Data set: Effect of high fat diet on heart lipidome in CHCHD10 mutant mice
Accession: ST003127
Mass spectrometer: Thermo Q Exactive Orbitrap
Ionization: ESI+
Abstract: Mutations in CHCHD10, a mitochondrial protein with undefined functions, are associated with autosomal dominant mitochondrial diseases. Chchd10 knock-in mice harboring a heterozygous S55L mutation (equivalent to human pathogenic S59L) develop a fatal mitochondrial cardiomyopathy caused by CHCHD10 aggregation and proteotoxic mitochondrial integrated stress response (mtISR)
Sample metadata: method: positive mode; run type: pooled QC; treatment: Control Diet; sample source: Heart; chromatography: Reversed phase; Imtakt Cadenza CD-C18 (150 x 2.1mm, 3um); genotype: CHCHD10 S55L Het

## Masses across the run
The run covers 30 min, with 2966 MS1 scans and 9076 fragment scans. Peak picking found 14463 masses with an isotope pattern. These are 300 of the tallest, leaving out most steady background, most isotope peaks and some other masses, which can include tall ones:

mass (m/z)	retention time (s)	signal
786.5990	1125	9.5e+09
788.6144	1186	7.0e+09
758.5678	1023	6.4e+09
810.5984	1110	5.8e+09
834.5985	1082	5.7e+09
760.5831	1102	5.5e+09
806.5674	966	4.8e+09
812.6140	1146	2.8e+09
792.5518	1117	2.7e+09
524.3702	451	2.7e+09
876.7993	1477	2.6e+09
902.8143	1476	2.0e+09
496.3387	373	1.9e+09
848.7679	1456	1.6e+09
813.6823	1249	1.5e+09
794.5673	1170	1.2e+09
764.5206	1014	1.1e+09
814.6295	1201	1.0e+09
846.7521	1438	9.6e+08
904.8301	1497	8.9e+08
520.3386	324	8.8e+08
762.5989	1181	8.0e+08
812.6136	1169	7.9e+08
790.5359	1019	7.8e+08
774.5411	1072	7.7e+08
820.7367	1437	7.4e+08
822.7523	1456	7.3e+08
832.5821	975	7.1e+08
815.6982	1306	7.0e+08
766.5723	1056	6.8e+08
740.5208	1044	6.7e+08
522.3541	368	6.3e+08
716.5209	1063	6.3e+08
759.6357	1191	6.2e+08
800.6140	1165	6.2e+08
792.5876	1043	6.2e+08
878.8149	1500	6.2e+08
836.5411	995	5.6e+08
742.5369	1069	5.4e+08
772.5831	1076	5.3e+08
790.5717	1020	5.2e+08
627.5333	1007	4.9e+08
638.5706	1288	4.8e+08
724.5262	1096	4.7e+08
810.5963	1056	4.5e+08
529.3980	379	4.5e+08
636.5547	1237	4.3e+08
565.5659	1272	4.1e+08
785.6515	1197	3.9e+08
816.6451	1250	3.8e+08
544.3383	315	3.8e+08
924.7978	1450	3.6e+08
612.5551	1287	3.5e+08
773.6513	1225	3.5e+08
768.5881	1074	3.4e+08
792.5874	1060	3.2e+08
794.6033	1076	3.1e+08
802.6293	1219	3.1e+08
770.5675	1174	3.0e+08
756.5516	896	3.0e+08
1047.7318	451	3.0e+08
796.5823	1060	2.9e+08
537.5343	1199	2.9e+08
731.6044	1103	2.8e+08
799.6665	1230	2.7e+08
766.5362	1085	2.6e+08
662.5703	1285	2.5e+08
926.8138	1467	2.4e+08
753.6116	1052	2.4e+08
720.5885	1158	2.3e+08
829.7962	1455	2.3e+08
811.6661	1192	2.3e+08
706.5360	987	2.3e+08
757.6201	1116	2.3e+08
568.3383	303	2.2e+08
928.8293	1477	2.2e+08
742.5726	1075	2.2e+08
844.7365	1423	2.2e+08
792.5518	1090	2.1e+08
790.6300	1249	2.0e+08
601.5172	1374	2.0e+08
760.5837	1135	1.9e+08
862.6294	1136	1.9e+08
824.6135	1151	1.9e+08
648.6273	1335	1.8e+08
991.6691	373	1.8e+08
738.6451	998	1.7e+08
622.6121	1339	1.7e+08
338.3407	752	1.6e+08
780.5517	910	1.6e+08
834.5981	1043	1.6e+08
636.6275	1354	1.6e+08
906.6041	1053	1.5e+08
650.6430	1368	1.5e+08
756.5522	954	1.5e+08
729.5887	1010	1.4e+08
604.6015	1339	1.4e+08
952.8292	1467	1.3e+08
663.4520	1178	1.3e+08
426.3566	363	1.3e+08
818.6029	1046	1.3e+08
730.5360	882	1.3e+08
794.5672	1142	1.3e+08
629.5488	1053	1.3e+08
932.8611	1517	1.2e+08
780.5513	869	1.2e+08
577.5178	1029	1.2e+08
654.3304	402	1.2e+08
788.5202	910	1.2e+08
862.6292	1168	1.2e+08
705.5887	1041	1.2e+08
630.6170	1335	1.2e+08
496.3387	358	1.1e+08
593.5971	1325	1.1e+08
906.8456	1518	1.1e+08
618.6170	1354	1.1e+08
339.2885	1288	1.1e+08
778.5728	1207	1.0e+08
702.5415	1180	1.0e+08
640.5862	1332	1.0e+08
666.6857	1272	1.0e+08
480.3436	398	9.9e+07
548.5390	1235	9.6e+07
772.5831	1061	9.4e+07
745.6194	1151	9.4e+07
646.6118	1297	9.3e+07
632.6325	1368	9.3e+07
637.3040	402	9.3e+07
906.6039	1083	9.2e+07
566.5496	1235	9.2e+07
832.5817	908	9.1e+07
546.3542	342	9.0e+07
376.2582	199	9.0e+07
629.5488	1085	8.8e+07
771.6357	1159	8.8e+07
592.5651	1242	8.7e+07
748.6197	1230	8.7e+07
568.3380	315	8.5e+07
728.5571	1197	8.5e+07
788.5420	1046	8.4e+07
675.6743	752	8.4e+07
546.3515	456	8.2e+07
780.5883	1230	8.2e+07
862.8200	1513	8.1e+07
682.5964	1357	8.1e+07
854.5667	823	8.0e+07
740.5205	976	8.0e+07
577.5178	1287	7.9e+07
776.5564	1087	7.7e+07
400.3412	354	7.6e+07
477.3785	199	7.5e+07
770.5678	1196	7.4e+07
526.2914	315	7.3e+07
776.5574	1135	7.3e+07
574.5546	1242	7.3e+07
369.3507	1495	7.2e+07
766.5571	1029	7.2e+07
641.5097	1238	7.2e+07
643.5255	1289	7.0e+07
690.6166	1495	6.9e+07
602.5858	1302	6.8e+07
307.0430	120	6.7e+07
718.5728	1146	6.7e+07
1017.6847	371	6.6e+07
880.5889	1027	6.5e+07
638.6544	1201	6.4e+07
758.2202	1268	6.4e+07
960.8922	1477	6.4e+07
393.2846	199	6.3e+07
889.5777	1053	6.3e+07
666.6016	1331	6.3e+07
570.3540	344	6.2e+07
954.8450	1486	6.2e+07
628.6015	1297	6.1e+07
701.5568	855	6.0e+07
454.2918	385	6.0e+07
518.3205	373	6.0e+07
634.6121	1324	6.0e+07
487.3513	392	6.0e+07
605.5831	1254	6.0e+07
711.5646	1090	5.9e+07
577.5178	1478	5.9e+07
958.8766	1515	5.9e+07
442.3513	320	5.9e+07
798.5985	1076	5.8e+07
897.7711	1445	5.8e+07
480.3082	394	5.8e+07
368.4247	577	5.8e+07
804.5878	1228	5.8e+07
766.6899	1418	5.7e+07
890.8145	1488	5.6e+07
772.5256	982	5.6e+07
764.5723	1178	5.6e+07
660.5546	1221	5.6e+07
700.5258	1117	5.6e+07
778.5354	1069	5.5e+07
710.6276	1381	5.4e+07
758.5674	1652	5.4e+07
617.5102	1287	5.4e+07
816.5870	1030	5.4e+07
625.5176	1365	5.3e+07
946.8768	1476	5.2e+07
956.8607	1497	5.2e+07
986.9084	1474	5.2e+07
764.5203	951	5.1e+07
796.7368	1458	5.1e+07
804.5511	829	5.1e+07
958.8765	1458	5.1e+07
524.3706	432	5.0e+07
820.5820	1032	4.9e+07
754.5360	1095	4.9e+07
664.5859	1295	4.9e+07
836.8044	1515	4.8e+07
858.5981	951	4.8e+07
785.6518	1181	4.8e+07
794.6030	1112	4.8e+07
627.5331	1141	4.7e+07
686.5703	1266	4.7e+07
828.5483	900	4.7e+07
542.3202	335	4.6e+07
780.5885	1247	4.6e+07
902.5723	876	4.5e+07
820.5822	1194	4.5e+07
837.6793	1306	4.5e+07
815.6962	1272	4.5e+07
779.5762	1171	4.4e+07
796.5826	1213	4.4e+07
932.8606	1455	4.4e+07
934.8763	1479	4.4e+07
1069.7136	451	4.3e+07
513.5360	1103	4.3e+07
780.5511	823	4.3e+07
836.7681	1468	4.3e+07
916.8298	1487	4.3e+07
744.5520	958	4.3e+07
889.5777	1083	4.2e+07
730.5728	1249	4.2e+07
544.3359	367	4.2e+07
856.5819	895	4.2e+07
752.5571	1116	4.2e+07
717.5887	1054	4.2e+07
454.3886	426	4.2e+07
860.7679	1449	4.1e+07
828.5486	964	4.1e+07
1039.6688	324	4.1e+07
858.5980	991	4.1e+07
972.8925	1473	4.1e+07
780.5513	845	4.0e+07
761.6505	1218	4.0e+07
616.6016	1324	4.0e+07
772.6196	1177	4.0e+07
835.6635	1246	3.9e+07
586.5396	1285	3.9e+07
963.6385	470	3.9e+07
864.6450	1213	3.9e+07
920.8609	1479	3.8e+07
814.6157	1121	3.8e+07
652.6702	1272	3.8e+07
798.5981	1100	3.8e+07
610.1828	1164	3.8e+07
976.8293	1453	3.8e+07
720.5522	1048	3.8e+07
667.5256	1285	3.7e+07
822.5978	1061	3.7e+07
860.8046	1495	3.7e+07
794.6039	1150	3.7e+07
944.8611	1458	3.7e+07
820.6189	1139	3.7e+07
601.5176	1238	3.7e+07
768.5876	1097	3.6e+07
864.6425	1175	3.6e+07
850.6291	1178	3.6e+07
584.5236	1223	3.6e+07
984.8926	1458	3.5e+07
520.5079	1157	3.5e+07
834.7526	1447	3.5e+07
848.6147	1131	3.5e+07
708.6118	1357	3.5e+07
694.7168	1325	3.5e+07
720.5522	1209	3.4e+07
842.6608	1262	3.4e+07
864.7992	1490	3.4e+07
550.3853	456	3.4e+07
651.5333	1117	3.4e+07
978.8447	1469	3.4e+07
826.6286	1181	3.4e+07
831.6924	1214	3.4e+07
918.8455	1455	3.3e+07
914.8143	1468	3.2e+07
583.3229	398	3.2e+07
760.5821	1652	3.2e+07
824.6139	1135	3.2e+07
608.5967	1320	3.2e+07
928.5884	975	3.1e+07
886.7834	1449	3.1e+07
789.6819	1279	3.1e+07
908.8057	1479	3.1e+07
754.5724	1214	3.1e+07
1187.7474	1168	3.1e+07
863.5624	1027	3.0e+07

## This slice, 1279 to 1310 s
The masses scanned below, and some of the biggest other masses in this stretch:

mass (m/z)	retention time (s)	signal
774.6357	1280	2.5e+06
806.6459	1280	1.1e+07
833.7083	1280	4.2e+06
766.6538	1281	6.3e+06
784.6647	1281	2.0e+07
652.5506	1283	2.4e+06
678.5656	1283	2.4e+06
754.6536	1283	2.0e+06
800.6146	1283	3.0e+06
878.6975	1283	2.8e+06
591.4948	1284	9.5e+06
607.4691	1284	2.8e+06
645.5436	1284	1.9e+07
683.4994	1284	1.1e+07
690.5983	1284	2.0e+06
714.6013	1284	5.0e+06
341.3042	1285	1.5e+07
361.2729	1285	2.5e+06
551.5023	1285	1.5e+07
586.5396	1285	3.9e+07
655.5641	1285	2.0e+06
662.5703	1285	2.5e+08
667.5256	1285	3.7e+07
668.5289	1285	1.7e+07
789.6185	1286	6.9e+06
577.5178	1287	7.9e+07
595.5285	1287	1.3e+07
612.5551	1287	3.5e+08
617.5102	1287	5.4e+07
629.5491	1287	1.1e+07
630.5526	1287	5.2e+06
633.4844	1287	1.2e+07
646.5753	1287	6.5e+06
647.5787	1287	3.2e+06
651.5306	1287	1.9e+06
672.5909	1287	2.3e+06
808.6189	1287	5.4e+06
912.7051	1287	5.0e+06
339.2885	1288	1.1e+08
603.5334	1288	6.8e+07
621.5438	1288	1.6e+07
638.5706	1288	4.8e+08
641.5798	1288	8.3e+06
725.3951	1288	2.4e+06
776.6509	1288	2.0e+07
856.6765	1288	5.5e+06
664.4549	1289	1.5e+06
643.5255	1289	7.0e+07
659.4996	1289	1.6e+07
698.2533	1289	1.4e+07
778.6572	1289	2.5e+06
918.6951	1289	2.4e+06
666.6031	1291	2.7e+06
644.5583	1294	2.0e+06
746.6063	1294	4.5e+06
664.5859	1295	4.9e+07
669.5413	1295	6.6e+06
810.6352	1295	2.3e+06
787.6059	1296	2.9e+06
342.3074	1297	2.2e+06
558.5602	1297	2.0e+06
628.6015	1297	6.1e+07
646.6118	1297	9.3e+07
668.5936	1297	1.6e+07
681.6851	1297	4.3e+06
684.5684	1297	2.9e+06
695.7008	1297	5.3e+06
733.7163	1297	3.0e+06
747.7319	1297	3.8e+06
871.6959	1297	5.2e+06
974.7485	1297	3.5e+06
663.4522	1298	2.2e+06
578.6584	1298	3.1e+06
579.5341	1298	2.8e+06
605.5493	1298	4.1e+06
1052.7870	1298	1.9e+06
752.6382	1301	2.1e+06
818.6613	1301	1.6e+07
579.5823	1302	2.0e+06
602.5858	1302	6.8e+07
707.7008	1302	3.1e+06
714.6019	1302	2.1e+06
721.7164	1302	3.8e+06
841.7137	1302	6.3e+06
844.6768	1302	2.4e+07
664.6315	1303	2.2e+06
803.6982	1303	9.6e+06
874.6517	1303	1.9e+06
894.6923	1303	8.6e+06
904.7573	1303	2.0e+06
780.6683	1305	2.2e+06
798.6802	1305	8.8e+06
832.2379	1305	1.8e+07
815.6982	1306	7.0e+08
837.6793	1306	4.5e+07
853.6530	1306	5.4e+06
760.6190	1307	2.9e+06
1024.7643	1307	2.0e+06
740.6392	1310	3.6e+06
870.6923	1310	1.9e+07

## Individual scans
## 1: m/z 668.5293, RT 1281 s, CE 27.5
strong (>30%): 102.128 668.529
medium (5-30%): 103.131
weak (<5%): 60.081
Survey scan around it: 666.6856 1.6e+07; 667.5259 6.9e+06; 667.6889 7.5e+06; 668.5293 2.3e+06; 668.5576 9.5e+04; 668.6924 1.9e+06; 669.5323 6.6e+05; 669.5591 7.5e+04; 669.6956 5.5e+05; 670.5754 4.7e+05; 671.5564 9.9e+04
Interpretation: Low-mass fragments fit 102.128 C6H16N+.

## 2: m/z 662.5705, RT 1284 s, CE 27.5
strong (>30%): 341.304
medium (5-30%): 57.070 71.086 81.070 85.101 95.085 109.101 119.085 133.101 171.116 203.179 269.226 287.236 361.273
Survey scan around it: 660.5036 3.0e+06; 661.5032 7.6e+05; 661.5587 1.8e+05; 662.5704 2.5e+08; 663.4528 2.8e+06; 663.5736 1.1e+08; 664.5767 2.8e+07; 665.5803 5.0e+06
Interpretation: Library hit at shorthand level: DG 18:0_20:4 | C41H72O5 | [M+NH4]+.
Annotated peaks:
  361.273: C23H37O3+
  341.304: C21H41O3+
  287.236: C20H31O+
  269.226: C20H29+
  203.179: C15H23+
  171.116: C13H15+
  133.101: C10H13+
  119.085: C9H11+
  109.101: C8H13+
  95.085: C7H11+

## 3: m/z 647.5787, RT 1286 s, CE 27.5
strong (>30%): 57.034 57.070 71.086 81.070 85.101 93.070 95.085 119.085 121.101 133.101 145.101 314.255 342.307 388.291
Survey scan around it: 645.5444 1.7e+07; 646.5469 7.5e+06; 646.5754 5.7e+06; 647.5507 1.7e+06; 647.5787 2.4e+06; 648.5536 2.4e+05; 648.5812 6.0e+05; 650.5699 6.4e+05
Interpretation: Tentative composition C41H76NO4+.

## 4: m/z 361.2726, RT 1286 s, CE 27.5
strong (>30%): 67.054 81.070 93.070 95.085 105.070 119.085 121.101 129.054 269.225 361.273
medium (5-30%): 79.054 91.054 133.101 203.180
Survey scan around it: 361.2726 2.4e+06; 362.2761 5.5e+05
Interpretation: A weak lead: MG 20:4, C23H38O4, [M+H-H2O]+. This scan alone may not settle the call. Estimated probability 0.66.
Annotated peaks:
  361.273: C23H37O3+ (precursor)
  269.225: C20H29+ (C3H8O3 lost)
  203.180: C15H23+ (C8H14O3 lost)
  133.101: C10H13+
  129.054: C6H9O3+
  121.101: C9H13+
  119.085: C9H11+
  105.070: C8H9+
  95.085: C7H11+
  93.070: C7H9+
  91.054: C7H7+
  81.070: C6H9+
  79.054: C6H7+
  67.054: C5H7+

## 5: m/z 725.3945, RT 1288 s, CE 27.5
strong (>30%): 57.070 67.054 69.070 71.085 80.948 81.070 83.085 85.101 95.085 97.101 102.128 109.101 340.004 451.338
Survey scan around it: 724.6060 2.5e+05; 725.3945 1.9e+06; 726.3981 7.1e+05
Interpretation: Low-mass fragments fit 109.101 C8H13+, 102.128 C6H16N+, 97.101 C7H13+, 95.085 C7H11+, 85.101 C6H13+, 83.085 C6H11+, 81.070 C6H9+, 71.085 C5H11+, 69.070 C5H9+, 67.054 C5H7+, 57.070 C4H9+.

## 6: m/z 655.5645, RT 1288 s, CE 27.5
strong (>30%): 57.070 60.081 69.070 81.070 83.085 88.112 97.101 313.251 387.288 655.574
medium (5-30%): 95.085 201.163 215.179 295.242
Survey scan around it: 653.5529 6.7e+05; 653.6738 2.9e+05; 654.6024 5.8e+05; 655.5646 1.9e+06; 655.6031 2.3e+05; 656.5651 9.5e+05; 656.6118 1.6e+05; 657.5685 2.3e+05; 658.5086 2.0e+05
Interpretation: Tentative composition C43H75O4+. Another ion of the same compound would help confirm this. Estimated probability 0.77.
Annotated peaks:
  387.288: C25H39O3+
  313.251: C22H33O+
  295.242: C22H31+
  215.179: C16H23+
  201.163: C15H21+
  97.101: C7H13+
  95.085: C7H11+
  83.085: C6H11+
  81.070: C6H9+
  69.070: C5H9+
  57.070: C4H9+

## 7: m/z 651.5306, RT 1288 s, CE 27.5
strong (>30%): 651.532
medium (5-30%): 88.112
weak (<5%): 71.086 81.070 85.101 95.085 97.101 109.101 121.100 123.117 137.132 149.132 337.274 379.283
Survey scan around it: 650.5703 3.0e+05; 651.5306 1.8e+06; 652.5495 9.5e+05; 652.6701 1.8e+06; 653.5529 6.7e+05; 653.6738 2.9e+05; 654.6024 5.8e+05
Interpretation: Low-mass fragments fit 149.132 C11H17+, 123.117 C9H15+, 109.101 C8H13+, 97.101 C7H13+, 95.085 C7H11+, 88.112 C5H14N+, 85.101 C6H13+, 81.070 C6H9+, 71.086 C5H11+.

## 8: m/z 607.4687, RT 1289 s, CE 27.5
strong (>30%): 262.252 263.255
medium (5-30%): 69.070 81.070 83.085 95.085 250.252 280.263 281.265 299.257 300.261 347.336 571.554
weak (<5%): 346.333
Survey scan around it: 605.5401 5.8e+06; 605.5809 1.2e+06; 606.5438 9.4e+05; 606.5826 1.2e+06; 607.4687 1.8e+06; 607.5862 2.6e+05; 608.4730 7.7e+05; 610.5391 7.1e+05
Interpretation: The ion is C35H68KO5+. Another ion of the same compound would help confirm this. Some main peaks are unassigned, so the spectrum may be mixed.

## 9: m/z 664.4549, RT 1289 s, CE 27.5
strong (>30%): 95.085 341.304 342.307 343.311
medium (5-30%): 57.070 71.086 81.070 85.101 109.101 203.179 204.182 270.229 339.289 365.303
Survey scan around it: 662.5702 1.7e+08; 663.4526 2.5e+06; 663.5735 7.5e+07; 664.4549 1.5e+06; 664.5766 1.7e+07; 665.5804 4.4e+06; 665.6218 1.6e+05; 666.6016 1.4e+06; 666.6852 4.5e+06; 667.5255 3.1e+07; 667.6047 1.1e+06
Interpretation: Tentative composition C42H64O4P+. What was isolated is the M+1 isotope of that ion. Estimated probability 0.79. The spectrum may be mixed.

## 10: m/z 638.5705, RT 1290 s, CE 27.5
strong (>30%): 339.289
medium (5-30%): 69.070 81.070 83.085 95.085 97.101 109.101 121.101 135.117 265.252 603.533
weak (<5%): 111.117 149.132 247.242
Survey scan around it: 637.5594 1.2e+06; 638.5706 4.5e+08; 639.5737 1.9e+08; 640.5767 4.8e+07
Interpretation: The fragments point to diacylglycerol: DG 18:1_18:1, C39H72O5, [M+NH4]+.
Annotated peaks:
  603.533: C39H71O4+ (H2O + NH3 lost)
  339.289: C21H39O3+
  265.252: C18H33O+
  247.242: C18H31+
  149.132: C11H17+
  135.117: C10H15+
  121.101: C9H13+
  109.101: C8H13+
  97.101: C7H13+
  95.085: C7H11+
  83.085: C6H11+
  81.070: C6H9+
  69.070: C5H9+

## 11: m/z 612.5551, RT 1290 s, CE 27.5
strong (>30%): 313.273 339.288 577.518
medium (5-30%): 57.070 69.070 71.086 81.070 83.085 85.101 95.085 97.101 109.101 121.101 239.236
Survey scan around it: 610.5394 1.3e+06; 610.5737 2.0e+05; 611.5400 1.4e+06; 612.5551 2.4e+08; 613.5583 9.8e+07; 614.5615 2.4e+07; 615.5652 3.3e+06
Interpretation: Lipid: DG 16:0_18:1 (C37H70O5, [M+NH4]+). Double-bond positions are not determined.
Annotated peaks:
  577.518: C37H69O4+ (H2O + NH3 lost)
  339.288: C21H39O3+
  313.273: C19H37O3+
  239.236: C16H31O+
  121.101: C9H13+
  109.101: C8H13+
  97.101: C7H13+
  95.085: C7H11+
  85.101: C6H13+
  83.085: C6H11+
  81.070: C6H9+
  71.086: C5H11+
  69.070: C5H9+
  57.070: C4H9+

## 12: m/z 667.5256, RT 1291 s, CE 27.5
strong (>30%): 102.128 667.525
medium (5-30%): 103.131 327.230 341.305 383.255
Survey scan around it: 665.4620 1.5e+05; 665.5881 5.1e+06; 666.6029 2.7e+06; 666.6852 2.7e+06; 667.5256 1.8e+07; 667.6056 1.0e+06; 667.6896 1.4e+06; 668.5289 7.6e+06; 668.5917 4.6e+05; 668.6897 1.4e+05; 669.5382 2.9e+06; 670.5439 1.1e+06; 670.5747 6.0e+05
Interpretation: Comes out with scan 2, and together they fit one molecule, C41H72O5, as [M+NH4]+ there and [M+Na]+ here. The ion is then C41H72NaO5+.

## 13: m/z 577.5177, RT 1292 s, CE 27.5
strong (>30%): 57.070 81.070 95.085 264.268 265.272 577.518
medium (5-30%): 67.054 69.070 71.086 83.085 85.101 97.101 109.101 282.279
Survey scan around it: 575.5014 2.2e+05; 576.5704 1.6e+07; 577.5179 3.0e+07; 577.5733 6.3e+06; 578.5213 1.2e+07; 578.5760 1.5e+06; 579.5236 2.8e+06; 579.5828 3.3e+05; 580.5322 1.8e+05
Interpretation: Appears at about the same time as scan 11, and together they fit one molecule, C37H70O5, as [M+NH4]+ there and [M+H-H2O]+ here. That would make the ion C37H69O4+.
Annotated peaks:
  577.518: C37H69O4+ (precursor)
  109.101: C8H13+
  97.101: C7H13+
  95.085: C7H11+
  85.101: C6H13+
  83.085: C6H11+
  81.070: C6H9+
  71.086: C5H11+
  69.070: C5H9+
  67.054: C5H7+
  57.070: C4H9+

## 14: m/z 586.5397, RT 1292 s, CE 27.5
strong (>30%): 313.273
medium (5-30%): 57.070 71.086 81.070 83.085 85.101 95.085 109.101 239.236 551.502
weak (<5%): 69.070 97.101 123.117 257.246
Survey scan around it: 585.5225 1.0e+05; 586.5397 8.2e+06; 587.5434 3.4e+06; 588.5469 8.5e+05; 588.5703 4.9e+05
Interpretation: Elutes with scan 8, and together they fit one molecule, C35H68O5, as [M+K]+ there and [M+NH4]+ here. diacylglycerol; DG 16:0_16:0; C35H68O5; [M+NH4]+.
Annotated peaks:
  551.502: C35H67O4+ (H2O + NH3 lost)
  313.273: C19H37O3+
  239.236: C16H31O+
  123.117: C9H15+
  109.101: C8H13+
  95.085: C7H11+
  85.101: C6H13+
  83.085: C6H11+
  81.070: C6H9+
  71.086: C5H11+
  57.070: C4H9+

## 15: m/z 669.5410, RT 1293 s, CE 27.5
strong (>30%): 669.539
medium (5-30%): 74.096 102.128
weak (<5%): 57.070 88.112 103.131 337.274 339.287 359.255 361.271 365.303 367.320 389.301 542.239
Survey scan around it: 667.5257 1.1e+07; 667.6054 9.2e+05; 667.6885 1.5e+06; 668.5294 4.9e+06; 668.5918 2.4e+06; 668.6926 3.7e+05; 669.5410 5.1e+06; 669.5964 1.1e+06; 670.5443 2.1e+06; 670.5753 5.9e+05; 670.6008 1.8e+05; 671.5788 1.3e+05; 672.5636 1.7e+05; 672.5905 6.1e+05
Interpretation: The ion is C41H74NaO5+. Another ion of the same compound would help confirm this.

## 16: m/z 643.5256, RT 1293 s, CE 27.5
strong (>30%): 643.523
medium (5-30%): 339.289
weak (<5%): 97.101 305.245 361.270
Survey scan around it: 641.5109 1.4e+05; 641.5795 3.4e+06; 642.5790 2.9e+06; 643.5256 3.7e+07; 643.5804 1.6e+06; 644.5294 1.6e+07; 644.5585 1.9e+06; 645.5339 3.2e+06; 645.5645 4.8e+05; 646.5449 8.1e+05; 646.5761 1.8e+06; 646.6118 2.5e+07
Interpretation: Comes out with scan 10, and the two masses fit one molecule, C39H72O5, as [M+NH4]+ there and [M+Na]+ here. So this ion is probably C39H72NaO5+.
Annotated peaks:
  643.523: C39H72NaO5+ (precursor)
  361.270: C21H38NaO3+
  339.289: C21H39O3+
  305.245: C18H34NaO2+
  97.101: C7H13+

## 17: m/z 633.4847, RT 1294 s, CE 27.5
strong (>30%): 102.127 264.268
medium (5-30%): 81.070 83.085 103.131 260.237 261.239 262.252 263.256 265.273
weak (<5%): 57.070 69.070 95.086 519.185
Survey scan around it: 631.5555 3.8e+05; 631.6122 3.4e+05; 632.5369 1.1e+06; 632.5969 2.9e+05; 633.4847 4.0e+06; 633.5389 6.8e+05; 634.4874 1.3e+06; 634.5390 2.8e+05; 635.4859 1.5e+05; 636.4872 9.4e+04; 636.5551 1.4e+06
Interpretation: Appears at about the same time as scan 11, and together they fit one molecule, C37H70O5, as [M+NH4]+ there and [M+K]+ here. The ion is then C37H70KO5+.

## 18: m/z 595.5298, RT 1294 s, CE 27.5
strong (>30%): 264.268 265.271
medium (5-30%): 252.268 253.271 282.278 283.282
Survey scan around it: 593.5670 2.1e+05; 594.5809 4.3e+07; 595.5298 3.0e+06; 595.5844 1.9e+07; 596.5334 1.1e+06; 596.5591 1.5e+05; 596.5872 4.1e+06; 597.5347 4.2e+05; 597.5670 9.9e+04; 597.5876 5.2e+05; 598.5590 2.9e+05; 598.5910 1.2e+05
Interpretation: Comes out with scan 11, and together they fit one molecule, C37H70O5, as [M+NH4]+ there and [M+H]+ here. So this ion is probably C37H71O5+.

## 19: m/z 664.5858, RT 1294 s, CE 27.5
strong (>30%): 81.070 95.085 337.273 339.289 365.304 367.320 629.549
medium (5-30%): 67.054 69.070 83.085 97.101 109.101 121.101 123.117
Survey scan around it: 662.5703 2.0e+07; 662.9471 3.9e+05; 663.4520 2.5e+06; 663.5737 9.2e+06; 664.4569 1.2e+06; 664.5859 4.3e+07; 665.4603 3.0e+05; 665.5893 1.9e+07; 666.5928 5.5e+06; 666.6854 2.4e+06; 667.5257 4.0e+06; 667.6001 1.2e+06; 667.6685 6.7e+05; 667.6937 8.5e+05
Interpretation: Lipid: DG 38:3 (C41H74O5, [M+NH4]+). Sum composition; the individual chains are not resolved.
Annotated peaks:
  629.549: C41H73O4+ (H2O + NH3 lost)
  367.320: C23H43O3+
  365.304: C23H41O3+
  339.289: C21H39O3+
  337.273: C21H37O3+
  123.117: C9H15+
  121.101: C9H13+
  109.101: C8H13+
  97.101: C7H13+
  95.085: C7H11+
  83.085: C6H11+
  81.070: C6H9+
  69.070: C5H9+
  67.054: C5H7+

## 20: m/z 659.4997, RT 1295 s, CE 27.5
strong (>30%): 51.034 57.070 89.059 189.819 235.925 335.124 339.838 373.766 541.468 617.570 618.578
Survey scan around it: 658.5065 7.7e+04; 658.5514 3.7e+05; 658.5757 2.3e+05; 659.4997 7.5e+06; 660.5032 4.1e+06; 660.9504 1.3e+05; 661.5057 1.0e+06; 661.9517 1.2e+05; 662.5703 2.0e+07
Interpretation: Elutes with scan 10, and the two masses fit one molecule, C39H72O5, as [M+NH4]+ there and [M+K]+ here. So this ion is probably C39H72KO5+.

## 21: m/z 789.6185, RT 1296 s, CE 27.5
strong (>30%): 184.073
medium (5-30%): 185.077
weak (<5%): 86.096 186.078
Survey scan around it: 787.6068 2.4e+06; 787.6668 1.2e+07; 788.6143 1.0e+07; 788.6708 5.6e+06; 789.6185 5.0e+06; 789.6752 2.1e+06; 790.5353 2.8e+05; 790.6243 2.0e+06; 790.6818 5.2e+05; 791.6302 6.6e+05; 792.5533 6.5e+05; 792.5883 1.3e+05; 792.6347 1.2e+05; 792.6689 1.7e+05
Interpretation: Lipid PC 36:1 (C44H86NO8P, [M+H]+); chains and positions are not fixed. What was isolated is the M+1 isotope of that ion. Estimated probability 0.92.

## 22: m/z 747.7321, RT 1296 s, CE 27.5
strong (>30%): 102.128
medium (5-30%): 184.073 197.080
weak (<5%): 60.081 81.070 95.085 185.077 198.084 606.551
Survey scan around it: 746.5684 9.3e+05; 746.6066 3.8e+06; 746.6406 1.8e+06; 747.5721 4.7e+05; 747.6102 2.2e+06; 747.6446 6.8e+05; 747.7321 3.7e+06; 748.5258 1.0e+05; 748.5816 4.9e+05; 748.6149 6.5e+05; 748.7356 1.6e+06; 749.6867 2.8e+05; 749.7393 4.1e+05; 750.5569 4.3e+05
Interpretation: Candidate ion formulas, none certain: C48H95N2O3+, score 0.71. The first would be C48H94N2O3 as [M+H]+. Low-mass fragments fit 102.128 C6H16N+.

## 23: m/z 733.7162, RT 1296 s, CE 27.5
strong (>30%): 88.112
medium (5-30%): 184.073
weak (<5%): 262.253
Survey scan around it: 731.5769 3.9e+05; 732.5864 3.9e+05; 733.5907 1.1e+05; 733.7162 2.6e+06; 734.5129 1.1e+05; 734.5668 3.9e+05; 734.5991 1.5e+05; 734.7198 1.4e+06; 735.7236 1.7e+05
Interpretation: Candidate ion formulas, none certain: C47H93N2O3+, score 0.55. The first would be C47H92N2O3 as [M+H]+. Under C47H93N2O3+: assigned ions: 262.253 C18H32N+, 88.112 C5H14N+.

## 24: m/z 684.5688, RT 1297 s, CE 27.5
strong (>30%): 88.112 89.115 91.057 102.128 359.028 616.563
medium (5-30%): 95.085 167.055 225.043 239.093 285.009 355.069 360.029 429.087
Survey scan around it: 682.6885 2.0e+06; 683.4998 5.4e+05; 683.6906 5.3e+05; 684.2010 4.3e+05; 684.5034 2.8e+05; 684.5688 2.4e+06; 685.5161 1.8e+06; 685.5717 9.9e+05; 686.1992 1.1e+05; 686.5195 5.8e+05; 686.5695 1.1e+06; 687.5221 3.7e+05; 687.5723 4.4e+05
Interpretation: Tentative composition C42H79KNO3+. Another ion of the same compound would help confirm this.

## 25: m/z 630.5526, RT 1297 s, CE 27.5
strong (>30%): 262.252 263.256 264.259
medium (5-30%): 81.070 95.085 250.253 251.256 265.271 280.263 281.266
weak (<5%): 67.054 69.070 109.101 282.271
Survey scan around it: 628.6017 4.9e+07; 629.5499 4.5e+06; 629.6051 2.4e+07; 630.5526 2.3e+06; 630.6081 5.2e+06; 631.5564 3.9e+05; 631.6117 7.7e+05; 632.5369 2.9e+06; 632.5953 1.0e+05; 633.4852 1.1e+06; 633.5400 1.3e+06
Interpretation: Low-mass fragments fit 95.085 C7H11+, 81.070 C6H9+. The spectrum may be mixed.

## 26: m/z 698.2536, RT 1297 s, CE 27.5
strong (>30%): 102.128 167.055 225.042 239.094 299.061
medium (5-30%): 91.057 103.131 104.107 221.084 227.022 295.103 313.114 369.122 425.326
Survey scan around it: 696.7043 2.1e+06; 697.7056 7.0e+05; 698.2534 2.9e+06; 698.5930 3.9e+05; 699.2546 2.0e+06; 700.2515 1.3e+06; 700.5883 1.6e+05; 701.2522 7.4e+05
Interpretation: Likely siloxane background ion. Estimated probability 0.95.

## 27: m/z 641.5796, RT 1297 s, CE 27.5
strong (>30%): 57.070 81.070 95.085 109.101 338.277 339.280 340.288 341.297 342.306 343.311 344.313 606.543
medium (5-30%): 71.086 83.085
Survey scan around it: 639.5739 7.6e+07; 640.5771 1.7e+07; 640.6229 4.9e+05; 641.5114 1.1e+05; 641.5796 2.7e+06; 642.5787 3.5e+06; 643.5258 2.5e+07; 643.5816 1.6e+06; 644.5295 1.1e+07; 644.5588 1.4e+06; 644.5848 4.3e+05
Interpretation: Precursor loses H2O + NH3 to 606.543. Low-mass fragments fit 109.101 C8H13+, 95.085 C7H11+, 83.085 C6H11+, 81.070 C6H9+, 71.086 C5H11+, 57.070 C4H9+.

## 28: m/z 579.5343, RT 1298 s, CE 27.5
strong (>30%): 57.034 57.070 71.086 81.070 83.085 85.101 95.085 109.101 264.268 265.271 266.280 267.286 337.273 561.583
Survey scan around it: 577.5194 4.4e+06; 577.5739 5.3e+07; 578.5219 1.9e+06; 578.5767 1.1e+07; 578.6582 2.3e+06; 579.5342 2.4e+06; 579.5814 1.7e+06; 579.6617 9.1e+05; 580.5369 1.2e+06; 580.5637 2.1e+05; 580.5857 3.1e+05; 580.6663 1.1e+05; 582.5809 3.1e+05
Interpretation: Low-mass fragments fit 109.101 C8H13+, 95.085 C7H11+, 85.101 C6H13+, 83.085 C6H11+, 81.070 C6H9+, 71.086 C5H11+, 57.070 C4H9+, 57.034 C3H5O+. The spectrum may be mixed.

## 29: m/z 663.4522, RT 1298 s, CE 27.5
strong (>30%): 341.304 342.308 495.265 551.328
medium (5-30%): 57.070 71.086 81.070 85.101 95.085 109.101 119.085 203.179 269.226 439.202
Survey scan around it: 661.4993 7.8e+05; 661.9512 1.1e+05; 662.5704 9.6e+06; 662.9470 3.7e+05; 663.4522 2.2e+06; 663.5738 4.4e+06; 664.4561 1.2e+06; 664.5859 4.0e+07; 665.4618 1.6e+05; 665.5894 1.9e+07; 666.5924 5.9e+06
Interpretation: Tentative composition C42H64O4P+. This scan alone may not settle the call. Estimated probability 0.79. The spectrum may be mixed.
Chance of each structure for C42H63O4P [M+H]+:
  Tris(2,4-di-tert-butylphenyl)phosphate, CC(C)(C)c1ccc(OP(=O)(Oc2ccc(C(C)(C)C)cc2C(C)(C)C)Oc2ccc(C(C)(C)C)cc2C(C)(C)C)c(C(C)(C)C)c1: 16%
  other: 84%
Annotated peaks:
  551.328: C34H48O4P+ (C8H16 lost)
  495.265: C30H40O4P+ (C12H24 lost)
  439.202: C26H32O4P+
  269.226: C20H29+
  203.179: C15H23+
  119.085: C9H11+
  109.101: C8H13+
  95.085: C7H11+
  85.101: C6H13+
  81.070: C6H9+
  71.086: C5H11+
  57.070: C4H9+

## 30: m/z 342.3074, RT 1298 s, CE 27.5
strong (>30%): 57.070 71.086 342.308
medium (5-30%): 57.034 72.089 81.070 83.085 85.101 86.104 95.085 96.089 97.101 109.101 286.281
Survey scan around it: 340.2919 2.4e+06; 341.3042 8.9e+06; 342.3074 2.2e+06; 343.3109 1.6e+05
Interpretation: Probably MG 18:0, C21H42O4, as [M+H-H2O]+. What was isolated is the M+1 isotope of that ion. Estimated probability 0.76.

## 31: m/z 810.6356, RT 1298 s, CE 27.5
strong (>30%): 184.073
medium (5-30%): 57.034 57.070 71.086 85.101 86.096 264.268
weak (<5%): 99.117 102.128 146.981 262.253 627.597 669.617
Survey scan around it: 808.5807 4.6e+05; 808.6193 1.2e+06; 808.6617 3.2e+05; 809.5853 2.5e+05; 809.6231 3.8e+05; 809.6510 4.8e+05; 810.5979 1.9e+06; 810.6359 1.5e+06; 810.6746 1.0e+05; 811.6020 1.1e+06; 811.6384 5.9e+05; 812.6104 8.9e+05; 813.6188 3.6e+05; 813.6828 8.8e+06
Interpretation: Tentative composition C47H89NO7P+. Estimated probability 0.72. The spectrum may be mixed.
Annotated peaks:
  264.268: C18H34N+
  262.253: C18H32N+
  86.096: C5H12N+
  85.101: C6H13+
  71.086: C5H11+
  57.070: C4H9+
  57.034: C3H5O+

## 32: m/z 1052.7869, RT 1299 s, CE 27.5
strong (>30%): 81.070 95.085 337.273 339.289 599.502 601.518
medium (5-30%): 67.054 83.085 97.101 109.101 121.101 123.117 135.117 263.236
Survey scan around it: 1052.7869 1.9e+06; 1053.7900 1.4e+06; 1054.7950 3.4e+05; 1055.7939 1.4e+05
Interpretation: Low-mass fragments fit 135.117 C10H15+, 123.117 C9H15+, 121.101 C9H13+, 109.101 C8H13+, 97.101 C7H13+, 95.085 C7H11+, 83.085 C6H11+, 81.070 C6H9+, 67.054 C5H7+.

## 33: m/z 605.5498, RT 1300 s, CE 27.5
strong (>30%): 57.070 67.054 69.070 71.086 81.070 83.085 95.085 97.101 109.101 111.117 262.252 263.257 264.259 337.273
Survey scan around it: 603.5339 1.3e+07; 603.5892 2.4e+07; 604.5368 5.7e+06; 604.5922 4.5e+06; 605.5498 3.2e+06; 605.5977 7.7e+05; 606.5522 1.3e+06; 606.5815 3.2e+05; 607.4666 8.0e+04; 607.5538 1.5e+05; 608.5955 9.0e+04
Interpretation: Tentative composition C39H73O4+. Estimated probability 0.66.
Annotated peaks:
  337.273: C21H37O3+
  111.117: C8H15+
  109.101: C8H13+
  97.101: C7H13+
  95.085: C7H11+
  83.085: C6H11+
  81.070: C6H9+
  71.086: C5H11+
  69.070: C5H9+
  67.054: C5H7+
  57.070: C4H9+

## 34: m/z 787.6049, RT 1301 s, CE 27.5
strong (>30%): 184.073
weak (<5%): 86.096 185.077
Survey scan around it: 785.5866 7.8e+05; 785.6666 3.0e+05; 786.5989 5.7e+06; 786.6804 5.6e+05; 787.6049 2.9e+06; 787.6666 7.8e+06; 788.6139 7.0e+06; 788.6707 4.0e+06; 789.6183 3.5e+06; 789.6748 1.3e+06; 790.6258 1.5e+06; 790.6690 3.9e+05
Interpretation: The ion is C44H85NO8P+. Estimated probability 0.95. Class: Glycerophospholipids. What was isolated is the M+1 isotope of that ion. The spectrum may be mixed.

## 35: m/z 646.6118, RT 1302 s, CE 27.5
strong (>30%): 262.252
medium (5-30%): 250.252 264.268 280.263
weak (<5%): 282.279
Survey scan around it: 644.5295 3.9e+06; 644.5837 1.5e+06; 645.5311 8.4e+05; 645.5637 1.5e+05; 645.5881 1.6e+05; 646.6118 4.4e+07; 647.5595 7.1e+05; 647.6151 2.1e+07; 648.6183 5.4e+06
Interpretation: Comes out with scan 24, and together they fit one molecule, C42H79NO3, as [M+K]+ there and [M+H]+ here. Lipid Cer 42:3;O2 (C42H79NO3, [M+H]+); chains and positions are not fixed. Estimated probability 0.98.
Annotated peaks:
  280.263: C18H34NO+
  264.268: C18H34N+
  262.252: C18H32N+
  250.252: C17H32N+

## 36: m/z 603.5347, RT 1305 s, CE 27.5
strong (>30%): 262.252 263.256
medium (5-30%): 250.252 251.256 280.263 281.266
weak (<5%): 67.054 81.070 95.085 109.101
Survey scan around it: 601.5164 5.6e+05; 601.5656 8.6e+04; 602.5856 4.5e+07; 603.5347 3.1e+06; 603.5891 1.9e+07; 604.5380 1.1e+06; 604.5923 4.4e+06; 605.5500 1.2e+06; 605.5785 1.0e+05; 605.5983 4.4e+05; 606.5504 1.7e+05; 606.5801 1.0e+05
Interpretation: The ion is C39H71O4+. This scan alone may not settle the call. Some main peaks are unassigned, so the spectrum may be mixed. The spectrum may be mixed.

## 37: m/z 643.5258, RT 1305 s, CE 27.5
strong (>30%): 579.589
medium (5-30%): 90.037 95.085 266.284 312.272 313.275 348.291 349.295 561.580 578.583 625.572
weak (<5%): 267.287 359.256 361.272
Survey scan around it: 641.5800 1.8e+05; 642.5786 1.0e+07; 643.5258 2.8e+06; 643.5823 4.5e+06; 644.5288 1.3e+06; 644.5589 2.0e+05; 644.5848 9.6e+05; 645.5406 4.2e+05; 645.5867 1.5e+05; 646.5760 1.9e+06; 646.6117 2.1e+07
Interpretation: This mass peaks at the same time as that of scan 10, and the two masses fit one molecule, C39H72O5, as [M+NH4]+ there and [M+Na]+ here. The ion is then C39H72NaO5+.

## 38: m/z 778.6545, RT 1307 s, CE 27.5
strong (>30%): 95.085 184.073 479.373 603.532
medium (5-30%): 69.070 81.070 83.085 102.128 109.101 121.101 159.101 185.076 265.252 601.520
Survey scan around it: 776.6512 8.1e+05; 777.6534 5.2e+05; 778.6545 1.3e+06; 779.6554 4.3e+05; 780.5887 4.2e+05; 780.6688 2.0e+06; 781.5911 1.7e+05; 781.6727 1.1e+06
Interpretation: Low-mass fragments fit 159.101 C8H15O3+, 121.101 C9H13+, 109.101 C8H13+, 102.128 C6H16N+, 95.085 C7H11+, 83.085 C6H11+, 81.070 C6H9+, 69.070 C5H9+.

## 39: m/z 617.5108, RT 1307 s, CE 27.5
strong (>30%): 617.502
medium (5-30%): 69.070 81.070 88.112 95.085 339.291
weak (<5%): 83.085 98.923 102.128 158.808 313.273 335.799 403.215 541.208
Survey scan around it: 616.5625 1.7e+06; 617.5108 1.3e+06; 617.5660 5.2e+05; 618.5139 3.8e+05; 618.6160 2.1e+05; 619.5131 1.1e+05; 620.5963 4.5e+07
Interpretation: This mass peaks at the same time as that of scan 11, and the two masses fit one molecule, C37H70O5, as [M+NH4]+ there and [M+Na]+ here. Without that clue: Candidate ion formulas, none certain: C34H69N2O7+, score 0.13. Low-mass fragments fit 102.128 C6H16N+, 95.085 C7H11+, 88.112 C5H14N+, 83.085 C6H11+, 81.070 C6H9+, 69.070 C5H9+.

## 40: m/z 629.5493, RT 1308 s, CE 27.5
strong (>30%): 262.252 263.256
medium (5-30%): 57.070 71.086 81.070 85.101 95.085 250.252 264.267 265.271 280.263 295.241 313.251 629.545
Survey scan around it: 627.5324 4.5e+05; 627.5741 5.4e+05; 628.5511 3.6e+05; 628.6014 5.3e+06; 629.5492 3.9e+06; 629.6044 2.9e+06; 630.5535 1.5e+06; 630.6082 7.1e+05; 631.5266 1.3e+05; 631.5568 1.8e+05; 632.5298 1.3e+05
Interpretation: Low-mass fragments fit 95.085 C7H11+, 85.101 C6H13+, 81.070 C6H9+, 71.086 C5H11+, 57.070 C4H9+.

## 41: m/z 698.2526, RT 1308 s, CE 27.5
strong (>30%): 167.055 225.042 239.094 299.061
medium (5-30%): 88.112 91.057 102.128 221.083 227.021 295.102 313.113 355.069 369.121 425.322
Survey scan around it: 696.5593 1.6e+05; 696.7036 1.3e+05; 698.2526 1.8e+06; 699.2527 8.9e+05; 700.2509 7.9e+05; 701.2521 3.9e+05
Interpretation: Likely siloxane background ion. Estimated probability 0.95.

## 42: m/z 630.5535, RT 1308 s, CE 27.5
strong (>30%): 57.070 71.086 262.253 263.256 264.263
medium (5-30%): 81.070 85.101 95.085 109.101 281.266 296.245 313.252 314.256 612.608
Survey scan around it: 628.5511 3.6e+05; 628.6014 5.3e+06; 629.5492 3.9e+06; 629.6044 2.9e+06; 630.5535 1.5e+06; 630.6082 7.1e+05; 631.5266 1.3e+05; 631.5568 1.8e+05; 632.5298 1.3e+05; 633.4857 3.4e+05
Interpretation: Low-mass fragments fit 109.101 C8H13+, 95.085 C7H11+, 85.101 C6H13+, 81.070 C6H9+, 71.086 C5H11+, 57.070 C4H9+.

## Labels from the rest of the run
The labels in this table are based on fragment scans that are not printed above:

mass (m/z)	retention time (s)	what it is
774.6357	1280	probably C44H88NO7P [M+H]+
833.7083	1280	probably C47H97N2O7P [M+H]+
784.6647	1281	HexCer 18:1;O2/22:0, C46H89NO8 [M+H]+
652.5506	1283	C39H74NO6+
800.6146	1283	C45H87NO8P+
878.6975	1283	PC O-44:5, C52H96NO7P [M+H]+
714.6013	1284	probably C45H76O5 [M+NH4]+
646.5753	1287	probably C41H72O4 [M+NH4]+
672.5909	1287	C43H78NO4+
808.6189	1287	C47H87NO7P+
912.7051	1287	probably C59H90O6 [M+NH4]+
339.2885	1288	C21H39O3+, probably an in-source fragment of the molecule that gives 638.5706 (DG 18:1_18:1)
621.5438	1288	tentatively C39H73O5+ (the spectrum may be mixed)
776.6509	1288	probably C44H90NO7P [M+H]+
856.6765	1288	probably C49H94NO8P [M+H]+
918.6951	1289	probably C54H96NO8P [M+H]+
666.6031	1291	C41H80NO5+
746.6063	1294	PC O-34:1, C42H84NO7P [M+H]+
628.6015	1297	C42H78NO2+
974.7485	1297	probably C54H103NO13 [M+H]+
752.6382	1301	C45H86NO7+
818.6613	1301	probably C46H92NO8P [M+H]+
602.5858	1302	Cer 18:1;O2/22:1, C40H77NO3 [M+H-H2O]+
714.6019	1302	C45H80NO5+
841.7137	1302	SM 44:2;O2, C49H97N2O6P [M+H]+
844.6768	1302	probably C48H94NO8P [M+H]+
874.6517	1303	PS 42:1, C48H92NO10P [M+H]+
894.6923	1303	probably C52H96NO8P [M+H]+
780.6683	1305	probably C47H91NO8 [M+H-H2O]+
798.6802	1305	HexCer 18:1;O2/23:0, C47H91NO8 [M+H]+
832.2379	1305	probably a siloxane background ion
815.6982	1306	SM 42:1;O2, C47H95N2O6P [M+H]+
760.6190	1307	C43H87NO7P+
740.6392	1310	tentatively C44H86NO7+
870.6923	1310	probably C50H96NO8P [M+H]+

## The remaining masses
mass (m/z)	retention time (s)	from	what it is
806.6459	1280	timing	probably [M+Na]+ of the molecule that gives 784.6647 (HexCer 18:1;O2/22:0)
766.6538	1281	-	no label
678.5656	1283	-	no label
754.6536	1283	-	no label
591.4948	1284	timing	probably [M+Na]+ of the molecule that gives 586.5396 (DG 16:0_16:0)
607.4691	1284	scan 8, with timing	probably [M+K]+ of the molecule that gives 586.5396 (DG 16:0_16:0)
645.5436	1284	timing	probably [M+H]+ of the molecule that gives 662.5703 (putatively DG 18:0_20:4)
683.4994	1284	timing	probably [M+K]+ of the molecule that gives 662.5703 (putatively DG 18:0_20:4)
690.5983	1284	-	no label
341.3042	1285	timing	probably an in-source fragment of the molecule that gives 662.5703 (putatively DG 18:0_20:4)
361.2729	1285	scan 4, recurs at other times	tentatively MG 20:4, C23H38O4 [M+H-H2O]+ (perhaps background, or a peak's tail)
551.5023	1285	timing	probably [M+H-H2O]+ of the molecule that gives 586.5396 (DG 16:0_16:0)
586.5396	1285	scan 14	DG 16:0_16:0, C35H68O5 [M+NH4]+
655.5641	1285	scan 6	tentatively C43H75O4+
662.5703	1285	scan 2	putatively DG 18:0_20:4, C41H72O5 [M+NH4]+
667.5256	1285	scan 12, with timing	probably [M+Na]+ of the molecule that gives 662.5703 (putatively DG 18:0_20:4)
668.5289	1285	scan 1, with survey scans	probably an isotope peak of 667.5256
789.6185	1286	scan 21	perhaps an isotope peak of C44H87NO8P+
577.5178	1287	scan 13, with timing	probably [M+H-H2O]+ of the molecule that gives 612.5551 (DG 16:0_18:1)
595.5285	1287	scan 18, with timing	probably [M+H]+ of the molecule that gives 612.5551 (DG 16:0_18:1)
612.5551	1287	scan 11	DG 16:0_18:1, C37H70O5 [M+NH4]+
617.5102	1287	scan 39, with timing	probably [M+Na]+ of the molecule that gives 612.5551 (DG 16:0_18:1)
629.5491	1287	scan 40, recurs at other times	no label (perhaps background, or a peak's tail)
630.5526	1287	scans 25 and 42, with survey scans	probably an isotope peak of 629.5491
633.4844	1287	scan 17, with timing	probably [M+K]+ of the molecule that gives 612.5551 (DG 16:0_18:1)
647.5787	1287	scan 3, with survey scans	probably an isotope peak of 646.5753
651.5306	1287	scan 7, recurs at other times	no label (perhaps background, or a peak's tail)
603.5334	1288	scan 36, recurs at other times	probably C39H71O4+ (the spectrum may be mixed) (perhaps background, or a peak's tail)
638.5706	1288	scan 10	DG 18:1_18:1, C39H72O5 [M+NH4]+
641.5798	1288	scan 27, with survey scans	probably an isotope peak of 638.5706
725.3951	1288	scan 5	no label
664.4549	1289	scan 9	perhaps an isotope peak of C42H64O4P+
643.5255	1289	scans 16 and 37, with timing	probably [M+Na]+ of the molecule that gives 638.5706 (DG 18:1_18:1)
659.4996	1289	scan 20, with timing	probably [M+K]+ of the molecule that gives 638.5706 (DG 18:1_18:1)
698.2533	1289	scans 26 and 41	probably a siloxane background ion
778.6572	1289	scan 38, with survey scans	probably an isotope peak of 776.6509
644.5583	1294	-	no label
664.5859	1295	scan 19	DG 38:3, C41H74O5 [M+NH4]+
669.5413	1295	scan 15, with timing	probably [M+Na]+ of the molecule that gives 664.5859 (DG 38:3)
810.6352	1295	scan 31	tentatively C47H89NO7P+ (the spectrum may be mixed)
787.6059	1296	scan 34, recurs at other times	perhaps an isotope peak of C44H85NO8P+ (perhaps background, or a peak's tail)
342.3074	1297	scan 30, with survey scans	probably an isotope peak of 341.3042
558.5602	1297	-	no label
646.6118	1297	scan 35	Cer 42:3;O2, C42H79NO3 [M+H]+
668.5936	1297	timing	probably [M+Na]+ of the molecule that gives 646.6118 (Cer 42:3;O2)
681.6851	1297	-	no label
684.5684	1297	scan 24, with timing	probably [M+K]+ of the molecule that gives 646.6118 (Cer 42:3;O2)
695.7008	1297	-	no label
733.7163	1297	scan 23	no label
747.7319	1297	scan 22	no label
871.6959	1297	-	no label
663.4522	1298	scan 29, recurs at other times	tentatively C42H64O4P+ (the spectrum may be mixed) (perhaps background, or a peak's tail)
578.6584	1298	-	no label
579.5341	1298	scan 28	no label
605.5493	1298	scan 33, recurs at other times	tentatively C39H73O4+ (perhaps background, or a peak's tail)
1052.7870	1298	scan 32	no label
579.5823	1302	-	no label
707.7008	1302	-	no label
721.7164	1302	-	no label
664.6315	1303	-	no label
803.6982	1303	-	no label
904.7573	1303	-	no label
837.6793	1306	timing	probably [M+Na]+ of the molecule that gives 815.6982 (SM 42:1;O2)
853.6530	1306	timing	probably [M+K]+ of the molecule that gives 815.6982 (SM 42:1;O2)
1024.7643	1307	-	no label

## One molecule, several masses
- At 1281 s, 2 masses probably come from one molecule, HexCer 18:1;O2/22:0 (C46H89NO8): 784.6647 [M+H]+ and 806.6459 [M+Na]+.
- At 1285 s, 5 masses probably come from one molecule, putatively DG 18:0_20:4 (C41H72O5): 662.5703 [M+NH4]+, 645.5436 [M+H]+, 667.5256 [M+Na]+, 683.4994 [M+K]+ and 341.3042 fragment.
- At 1285 s, 4 masses probably come from one molecule, DG 16:0_16:0 (C35H68O5): 586.5396 [M+NH4]+, 591.4948 [M+Na]+, 607.4691 [M+K]+ and 551.5023 [M+H-H2O]+.
- At 1287 s, 5 masses probably come from one molecule, DG 16:0_18:1 (C37H70O5): 612.5551 [M+NH4]+, 595.5285 [M+H]+, 617.5102 [M+Na]+, 633.4844 [M+K]+ and 577.5178 [M+H-H2O]+.
- At 1288 s, 4 masses probably come from one molecule, DG 18:1_18:1 (C39H72O5): 638.5706 [M+NH4]+, 643.5255 [M+Na]+, 659.4996 [M+K]+ and 339.2885 fragment.
- At 1295 s, 2 masses probably come from one molecule, DG 38:3 (C41H74O5): 664.5859 [M+NH4]+ and 669.5413 [M+Na]+.
- At 1297 s, 3 masses probably come from one molecule, Cer 42:3;O2 (C42H79NO3): 646.6118 [M+H]+, 668.5936 [M+Na]+ and 684.5684 [M+K]+.
- At 1306 s, 3 masses probably come from one molecule, SM 42:1;O2 (C47H95N2O6P): 815.6982 [M+H]+, 837.6793 [M+Na]+ and 853.6530 [M+K]+.